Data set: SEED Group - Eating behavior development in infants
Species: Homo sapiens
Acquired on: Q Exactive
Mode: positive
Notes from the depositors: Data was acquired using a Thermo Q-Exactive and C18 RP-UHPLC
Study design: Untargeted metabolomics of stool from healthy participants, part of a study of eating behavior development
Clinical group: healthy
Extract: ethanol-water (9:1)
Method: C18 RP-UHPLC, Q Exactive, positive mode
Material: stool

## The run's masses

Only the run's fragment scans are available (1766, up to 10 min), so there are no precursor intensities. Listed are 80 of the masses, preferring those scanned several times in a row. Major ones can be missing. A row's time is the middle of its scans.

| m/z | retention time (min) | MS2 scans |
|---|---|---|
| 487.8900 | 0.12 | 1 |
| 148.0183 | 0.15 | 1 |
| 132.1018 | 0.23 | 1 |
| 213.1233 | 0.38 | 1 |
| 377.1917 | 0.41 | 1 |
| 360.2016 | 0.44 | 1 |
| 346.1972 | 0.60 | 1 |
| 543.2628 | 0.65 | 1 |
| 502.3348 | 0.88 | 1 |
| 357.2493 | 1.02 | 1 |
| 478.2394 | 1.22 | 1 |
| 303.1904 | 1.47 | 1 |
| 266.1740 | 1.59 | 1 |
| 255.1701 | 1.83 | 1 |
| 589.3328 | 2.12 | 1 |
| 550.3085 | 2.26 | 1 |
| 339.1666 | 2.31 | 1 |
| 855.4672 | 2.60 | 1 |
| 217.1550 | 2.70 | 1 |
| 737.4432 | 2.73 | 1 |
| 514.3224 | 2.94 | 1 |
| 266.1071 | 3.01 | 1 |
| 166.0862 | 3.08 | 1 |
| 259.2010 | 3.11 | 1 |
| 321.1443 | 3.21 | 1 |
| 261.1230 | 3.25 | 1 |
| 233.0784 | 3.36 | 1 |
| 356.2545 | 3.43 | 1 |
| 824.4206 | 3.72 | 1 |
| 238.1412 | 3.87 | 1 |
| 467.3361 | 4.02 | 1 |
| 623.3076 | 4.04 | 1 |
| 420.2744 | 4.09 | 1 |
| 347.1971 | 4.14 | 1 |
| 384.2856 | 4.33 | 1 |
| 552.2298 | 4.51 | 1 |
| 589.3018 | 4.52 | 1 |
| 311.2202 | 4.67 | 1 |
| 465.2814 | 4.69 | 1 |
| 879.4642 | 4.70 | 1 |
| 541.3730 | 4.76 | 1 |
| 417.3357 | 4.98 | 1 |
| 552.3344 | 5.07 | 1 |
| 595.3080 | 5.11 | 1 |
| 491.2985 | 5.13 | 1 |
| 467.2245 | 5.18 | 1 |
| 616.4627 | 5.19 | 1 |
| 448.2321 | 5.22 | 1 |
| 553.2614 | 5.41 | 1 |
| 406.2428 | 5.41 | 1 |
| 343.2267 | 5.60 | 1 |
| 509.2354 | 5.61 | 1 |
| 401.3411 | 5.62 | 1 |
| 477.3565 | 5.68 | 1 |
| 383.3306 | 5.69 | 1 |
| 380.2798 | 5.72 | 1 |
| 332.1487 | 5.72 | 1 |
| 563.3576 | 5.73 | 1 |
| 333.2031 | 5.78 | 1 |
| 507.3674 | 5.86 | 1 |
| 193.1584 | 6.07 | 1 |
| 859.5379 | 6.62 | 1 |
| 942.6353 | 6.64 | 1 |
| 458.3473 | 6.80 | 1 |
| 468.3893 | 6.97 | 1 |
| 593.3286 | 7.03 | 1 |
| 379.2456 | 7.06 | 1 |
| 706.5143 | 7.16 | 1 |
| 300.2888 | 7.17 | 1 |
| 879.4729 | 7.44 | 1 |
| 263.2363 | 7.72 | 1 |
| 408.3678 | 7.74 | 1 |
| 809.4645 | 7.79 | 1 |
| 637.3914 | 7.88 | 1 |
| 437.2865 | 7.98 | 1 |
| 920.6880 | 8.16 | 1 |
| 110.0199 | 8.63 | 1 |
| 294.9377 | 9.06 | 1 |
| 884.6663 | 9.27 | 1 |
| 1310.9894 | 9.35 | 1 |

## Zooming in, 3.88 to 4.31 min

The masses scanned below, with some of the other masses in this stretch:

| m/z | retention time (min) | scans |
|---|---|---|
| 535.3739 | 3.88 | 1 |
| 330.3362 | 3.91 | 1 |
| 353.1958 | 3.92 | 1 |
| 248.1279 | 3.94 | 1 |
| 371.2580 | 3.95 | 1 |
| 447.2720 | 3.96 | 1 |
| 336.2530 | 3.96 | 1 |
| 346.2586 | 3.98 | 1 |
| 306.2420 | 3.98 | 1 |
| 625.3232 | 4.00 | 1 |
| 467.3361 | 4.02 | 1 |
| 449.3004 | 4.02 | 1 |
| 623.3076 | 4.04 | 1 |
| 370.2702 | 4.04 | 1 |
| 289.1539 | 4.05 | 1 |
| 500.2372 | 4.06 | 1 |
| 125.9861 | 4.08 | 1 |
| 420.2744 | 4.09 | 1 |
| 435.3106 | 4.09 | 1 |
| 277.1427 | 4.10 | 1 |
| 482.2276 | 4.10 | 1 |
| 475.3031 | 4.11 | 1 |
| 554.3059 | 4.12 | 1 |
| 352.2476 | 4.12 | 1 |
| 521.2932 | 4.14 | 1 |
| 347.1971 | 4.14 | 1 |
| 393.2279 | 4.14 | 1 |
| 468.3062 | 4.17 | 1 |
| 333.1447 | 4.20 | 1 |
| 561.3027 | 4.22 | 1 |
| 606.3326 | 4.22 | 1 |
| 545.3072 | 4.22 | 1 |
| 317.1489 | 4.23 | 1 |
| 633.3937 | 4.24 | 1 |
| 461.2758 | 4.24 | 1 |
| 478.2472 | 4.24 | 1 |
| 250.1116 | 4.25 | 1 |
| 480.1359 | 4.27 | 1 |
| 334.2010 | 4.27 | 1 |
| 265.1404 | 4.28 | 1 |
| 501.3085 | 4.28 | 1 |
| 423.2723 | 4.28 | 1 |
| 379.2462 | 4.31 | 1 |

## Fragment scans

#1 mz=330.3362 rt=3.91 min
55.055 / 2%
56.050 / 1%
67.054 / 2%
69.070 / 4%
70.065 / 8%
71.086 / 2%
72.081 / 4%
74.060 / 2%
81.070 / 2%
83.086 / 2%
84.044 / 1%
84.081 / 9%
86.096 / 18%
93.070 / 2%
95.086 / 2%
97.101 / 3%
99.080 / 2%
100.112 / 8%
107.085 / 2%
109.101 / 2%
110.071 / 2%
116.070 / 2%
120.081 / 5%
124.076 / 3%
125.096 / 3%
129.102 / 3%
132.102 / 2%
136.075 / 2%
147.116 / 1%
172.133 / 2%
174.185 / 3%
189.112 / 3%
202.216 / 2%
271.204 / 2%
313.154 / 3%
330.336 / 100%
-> Fragments with one fitting formula: 120.081 C8H10N+, 100.112 C6H14N+, 86.096 C5H12N+, 84.081 C5H10N+, 70.065 C4H8N+. Often a marker: 120.081 (phenylalanine immonium), 86.096 (leucine or isoleucine immonium), 84.081 (lysine or pipecolate immonium); isomers are possible. Ranked ion formulas (unconfirmed): C20H44NO2+ 0.69. The first would be C20H43NO2 as [M+H]+. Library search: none.

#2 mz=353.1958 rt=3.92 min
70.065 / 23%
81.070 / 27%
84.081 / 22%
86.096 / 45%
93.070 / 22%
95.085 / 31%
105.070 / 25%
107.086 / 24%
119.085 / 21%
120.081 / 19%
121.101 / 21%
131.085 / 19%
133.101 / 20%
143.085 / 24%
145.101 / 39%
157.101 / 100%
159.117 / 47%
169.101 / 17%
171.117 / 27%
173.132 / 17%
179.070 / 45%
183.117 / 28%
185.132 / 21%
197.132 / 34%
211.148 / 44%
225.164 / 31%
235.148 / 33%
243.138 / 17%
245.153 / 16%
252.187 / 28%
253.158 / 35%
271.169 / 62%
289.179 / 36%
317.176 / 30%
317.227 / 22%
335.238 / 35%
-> Losses from the precursor: 2 H2O to 317.176, C6H12O6 to 173.132. Fragments with one fitting formula: 159.117 C12H15+, 157.101 C12H13+, 145.101 C11H13+, 95.085 C7H11+, 86.096 C5H12N+. Often a marker: 86.096 (leucine or isoleucine immonium); isomers are possible. Formula: undetermined. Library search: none.

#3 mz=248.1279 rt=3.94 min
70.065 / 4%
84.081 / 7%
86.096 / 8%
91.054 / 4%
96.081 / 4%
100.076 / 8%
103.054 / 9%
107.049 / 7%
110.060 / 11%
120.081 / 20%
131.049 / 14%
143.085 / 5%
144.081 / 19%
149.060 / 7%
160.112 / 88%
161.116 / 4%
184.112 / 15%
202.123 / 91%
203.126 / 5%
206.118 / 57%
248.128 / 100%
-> Ion C14H18NO3+, likely [M+H]+ of C14H17NO3; structure open.
Ranked candidates for C14H17NO3 [M+H]+: 0.44 2-(4-oxopent-2-en-2-ylamino)-3-phenylpropanoic acid, CC(=O)C=C(C)NC(Cc1ccccc1)C(=O)O; 0.56 none of these

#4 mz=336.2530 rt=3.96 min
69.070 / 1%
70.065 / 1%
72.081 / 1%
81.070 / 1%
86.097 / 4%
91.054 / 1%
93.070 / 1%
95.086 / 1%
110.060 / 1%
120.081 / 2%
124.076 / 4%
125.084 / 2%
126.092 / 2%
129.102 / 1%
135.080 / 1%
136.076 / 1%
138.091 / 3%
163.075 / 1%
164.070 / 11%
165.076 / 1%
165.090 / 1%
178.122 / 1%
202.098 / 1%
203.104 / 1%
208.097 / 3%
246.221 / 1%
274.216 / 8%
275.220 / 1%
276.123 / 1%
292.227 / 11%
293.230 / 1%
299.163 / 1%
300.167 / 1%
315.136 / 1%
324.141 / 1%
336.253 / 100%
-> Fragments: 292.227 C18H30NO2+, 164.070 C9H10NO2+. Composition C20H34NO3+; not identified further.

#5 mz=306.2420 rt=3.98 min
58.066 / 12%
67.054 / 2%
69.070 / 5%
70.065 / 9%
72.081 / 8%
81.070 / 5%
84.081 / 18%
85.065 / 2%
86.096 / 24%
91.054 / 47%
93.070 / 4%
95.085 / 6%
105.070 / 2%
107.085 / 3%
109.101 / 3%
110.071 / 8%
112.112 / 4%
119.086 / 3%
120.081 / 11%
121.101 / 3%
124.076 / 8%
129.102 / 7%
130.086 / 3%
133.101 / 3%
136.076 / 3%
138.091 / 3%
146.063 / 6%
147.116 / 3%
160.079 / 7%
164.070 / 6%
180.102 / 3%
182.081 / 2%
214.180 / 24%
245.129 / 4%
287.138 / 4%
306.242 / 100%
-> Best ion formula, uncertain: C19H32NO2+.

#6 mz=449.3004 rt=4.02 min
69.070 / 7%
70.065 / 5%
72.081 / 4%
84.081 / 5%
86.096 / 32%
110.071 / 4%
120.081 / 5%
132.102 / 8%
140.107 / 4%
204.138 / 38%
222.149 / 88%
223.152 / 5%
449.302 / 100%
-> Assigned ions: 222.149 C13H20NO2+, 204.138 C13H18NO+, 132.102 C6H14NO2+, 86.096 C5H12N+. Best ion formula, uncertain: C25H41N2O5+.

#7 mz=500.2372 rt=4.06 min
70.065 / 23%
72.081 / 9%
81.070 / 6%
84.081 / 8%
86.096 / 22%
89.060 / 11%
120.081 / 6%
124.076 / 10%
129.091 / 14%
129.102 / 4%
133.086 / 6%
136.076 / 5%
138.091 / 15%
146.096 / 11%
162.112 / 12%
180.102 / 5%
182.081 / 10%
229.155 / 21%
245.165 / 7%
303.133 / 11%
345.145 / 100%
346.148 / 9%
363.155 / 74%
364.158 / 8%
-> Best ion formula, uncertain: C26H34N3O7+.

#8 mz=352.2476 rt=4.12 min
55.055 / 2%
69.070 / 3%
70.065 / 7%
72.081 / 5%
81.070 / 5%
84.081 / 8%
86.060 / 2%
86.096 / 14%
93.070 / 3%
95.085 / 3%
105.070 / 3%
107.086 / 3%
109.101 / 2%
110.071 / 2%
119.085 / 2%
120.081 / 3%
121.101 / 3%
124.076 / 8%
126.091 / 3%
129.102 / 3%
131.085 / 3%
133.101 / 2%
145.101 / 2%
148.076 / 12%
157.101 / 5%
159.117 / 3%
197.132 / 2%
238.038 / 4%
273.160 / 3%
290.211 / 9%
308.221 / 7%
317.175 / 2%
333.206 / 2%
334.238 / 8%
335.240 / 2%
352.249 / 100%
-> Composition C20H34NO4+; not identified further.

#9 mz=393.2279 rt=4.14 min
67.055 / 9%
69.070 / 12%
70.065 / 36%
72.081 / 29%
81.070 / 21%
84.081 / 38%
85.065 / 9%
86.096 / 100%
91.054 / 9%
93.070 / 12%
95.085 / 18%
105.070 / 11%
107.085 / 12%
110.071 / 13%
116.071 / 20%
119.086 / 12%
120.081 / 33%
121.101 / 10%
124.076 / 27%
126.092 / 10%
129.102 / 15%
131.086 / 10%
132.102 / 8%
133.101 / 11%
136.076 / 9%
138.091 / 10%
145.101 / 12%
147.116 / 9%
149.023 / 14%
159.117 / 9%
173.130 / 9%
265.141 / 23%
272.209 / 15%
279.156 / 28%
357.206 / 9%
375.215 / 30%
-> Fragments with one fitting formula: 120.081 C8H10N+, 86.096 C5H12N+, 84.081 C5H10N+, 72.081 C4H10N+, 70.065 C4H8N+. Often a marker: 120.081 (phenylalanine immonium), 86.096 (leucine or isoleucine immonium), 84.081 (lysine or pipecolate immonium); isomers are possible. Formula: undetermined. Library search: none.

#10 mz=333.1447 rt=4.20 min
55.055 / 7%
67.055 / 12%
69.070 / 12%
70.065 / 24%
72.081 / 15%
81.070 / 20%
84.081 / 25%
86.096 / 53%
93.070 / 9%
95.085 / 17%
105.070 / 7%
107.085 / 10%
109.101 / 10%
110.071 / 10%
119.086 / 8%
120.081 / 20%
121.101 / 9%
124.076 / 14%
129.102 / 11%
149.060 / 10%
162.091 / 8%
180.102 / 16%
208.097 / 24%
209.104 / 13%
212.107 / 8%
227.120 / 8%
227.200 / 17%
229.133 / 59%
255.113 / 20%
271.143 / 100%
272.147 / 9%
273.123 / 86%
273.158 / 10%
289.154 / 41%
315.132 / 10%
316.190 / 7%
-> Losses from the precursor: CO2 to 289.154, C2H4O2 to 273.123. Best ion formula, uncertain: C17H21N2O5+. Another ion of the same compound would help confirm this.

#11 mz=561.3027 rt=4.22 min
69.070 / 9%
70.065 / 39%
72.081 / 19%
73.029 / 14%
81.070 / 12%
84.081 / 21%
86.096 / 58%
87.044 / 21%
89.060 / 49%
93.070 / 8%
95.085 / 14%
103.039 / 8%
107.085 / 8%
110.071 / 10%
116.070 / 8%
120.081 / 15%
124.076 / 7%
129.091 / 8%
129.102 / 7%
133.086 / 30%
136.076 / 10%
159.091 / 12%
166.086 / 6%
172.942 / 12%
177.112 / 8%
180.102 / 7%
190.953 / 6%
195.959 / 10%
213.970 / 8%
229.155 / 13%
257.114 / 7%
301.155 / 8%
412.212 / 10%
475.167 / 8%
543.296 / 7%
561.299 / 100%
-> Fragments with one fitting formula: 133.086 C6H13O3+, 89.060 C4H9O2+, 86.096 C5H12N+, 84.081 C5H10N+, 70.065 C4H8N+. Often a marker: 133.086 (polyethylene glycol unit), 89.060 (polyethylene glycol unit), 86.096 (leucine or isoleucine immonium); isomers are possible. Ranked ion formulas (unconfirmed): C26H45N2O11+ 0.17; C27H41N6O7+ 0.13. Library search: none.

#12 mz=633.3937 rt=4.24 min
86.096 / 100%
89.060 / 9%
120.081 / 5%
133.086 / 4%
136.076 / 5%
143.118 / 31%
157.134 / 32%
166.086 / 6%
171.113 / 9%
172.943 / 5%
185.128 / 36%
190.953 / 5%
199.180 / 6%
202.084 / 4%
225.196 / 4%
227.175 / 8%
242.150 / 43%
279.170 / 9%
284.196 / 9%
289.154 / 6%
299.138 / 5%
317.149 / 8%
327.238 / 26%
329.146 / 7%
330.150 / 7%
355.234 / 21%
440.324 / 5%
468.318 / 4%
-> Ion C32H53N6O7+, likely [M+H]+ of C32H52N6O7; structure open.

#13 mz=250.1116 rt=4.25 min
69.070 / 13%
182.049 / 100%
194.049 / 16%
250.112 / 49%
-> Composition C11H16N5S+; not identified further.

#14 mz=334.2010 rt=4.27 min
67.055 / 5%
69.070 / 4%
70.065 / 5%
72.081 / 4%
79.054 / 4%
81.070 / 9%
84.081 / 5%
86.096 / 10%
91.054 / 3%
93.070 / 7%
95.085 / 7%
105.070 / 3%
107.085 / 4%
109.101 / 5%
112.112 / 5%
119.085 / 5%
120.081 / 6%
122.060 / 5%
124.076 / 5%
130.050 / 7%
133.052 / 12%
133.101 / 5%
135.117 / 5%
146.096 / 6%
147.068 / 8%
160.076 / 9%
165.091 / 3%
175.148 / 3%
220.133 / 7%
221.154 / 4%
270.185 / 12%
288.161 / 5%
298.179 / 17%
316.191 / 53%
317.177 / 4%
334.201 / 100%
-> Ion C19H28NO4+, likely [M+H]+ of C19H27NO4; structure open.

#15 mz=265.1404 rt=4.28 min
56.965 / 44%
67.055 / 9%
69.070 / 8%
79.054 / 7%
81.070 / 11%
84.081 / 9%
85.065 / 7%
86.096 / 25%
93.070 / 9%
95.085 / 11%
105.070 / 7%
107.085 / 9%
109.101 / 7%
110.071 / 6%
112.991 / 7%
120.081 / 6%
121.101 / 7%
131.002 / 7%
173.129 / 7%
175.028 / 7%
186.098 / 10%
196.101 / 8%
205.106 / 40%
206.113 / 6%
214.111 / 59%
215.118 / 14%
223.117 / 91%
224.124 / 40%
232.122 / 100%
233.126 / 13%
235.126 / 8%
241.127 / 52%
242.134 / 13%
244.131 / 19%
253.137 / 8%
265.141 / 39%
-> Fragments with one fitting formula: 95.085 C7H11+, 93.070 C7H9+, 86.096 C5H12N+, 81.070 C6H9+, 67.055 C5H7+. Often a marker: 86.096 (leucine or isoleucine immonium); isomers are possible. Formula: undetermined. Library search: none.

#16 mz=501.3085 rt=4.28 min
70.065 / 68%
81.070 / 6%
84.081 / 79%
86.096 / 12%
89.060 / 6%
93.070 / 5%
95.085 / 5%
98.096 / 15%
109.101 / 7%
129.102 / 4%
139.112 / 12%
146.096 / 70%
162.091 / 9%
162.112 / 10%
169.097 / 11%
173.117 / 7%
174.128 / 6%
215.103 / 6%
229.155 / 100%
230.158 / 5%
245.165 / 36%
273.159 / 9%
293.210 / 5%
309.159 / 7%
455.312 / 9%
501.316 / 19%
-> Fragments with one fitting formula: 146.096 C10H12N+, 139.112 C9H15O+, 98.096 C6H12N+, 84.081 C5H10N+, 70.065 C4H8N+. Often a marker: 84.081 (lysine or pipecolate immonium), 70.065 (proline immonium); isomers are possible. Formula: undetermined. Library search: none.

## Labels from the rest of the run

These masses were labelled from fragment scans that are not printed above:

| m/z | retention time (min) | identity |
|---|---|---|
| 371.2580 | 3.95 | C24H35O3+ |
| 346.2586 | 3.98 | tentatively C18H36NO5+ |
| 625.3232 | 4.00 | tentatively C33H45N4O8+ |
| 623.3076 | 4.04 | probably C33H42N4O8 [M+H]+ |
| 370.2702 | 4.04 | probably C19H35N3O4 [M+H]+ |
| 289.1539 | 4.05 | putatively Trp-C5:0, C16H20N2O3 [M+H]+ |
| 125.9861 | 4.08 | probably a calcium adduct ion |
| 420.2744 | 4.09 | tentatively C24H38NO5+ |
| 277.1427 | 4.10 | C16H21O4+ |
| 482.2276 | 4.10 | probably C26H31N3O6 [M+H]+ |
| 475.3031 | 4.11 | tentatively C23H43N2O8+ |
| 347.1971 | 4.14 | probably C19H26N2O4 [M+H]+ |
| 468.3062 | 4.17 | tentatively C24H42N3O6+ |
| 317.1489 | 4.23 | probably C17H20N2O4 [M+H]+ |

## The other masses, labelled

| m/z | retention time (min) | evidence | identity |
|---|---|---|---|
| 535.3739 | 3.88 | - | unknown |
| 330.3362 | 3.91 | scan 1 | unknown |
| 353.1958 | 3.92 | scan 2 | unknown |
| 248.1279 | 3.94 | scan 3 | probably C14H17NO3 [M+H]+ |
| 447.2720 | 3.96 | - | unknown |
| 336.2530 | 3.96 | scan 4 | C20H34NO3+ |
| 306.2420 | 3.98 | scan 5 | tentatively C19H32NO2+ |
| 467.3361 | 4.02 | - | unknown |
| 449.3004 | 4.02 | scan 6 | tentatively C25H41N2O5+ |
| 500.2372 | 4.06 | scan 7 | tentatively C26H34N3O7+ |
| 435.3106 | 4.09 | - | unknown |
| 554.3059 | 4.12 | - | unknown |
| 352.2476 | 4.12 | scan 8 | C20H34NO4+ |
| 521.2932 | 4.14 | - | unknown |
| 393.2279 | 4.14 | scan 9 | unknown |
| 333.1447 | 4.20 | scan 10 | tentatively C17H21N2O5+ |
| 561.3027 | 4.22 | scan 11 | unknown |
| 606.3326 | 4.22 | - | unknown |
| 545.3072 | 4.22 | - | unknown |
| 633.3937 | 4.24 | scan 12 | probably C32H52N6O7 [M+H]+ |
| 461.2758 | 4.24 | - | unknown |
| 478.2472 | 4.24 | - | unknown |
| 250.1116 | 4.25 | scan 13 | C11H16N5S+ |
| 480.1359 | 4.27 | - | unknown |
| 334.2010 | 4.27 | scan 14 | probably C19H27NO4 [M+H]+ |
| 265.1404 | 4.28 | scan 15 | unknown |
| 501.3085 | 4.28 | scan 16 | unknown |
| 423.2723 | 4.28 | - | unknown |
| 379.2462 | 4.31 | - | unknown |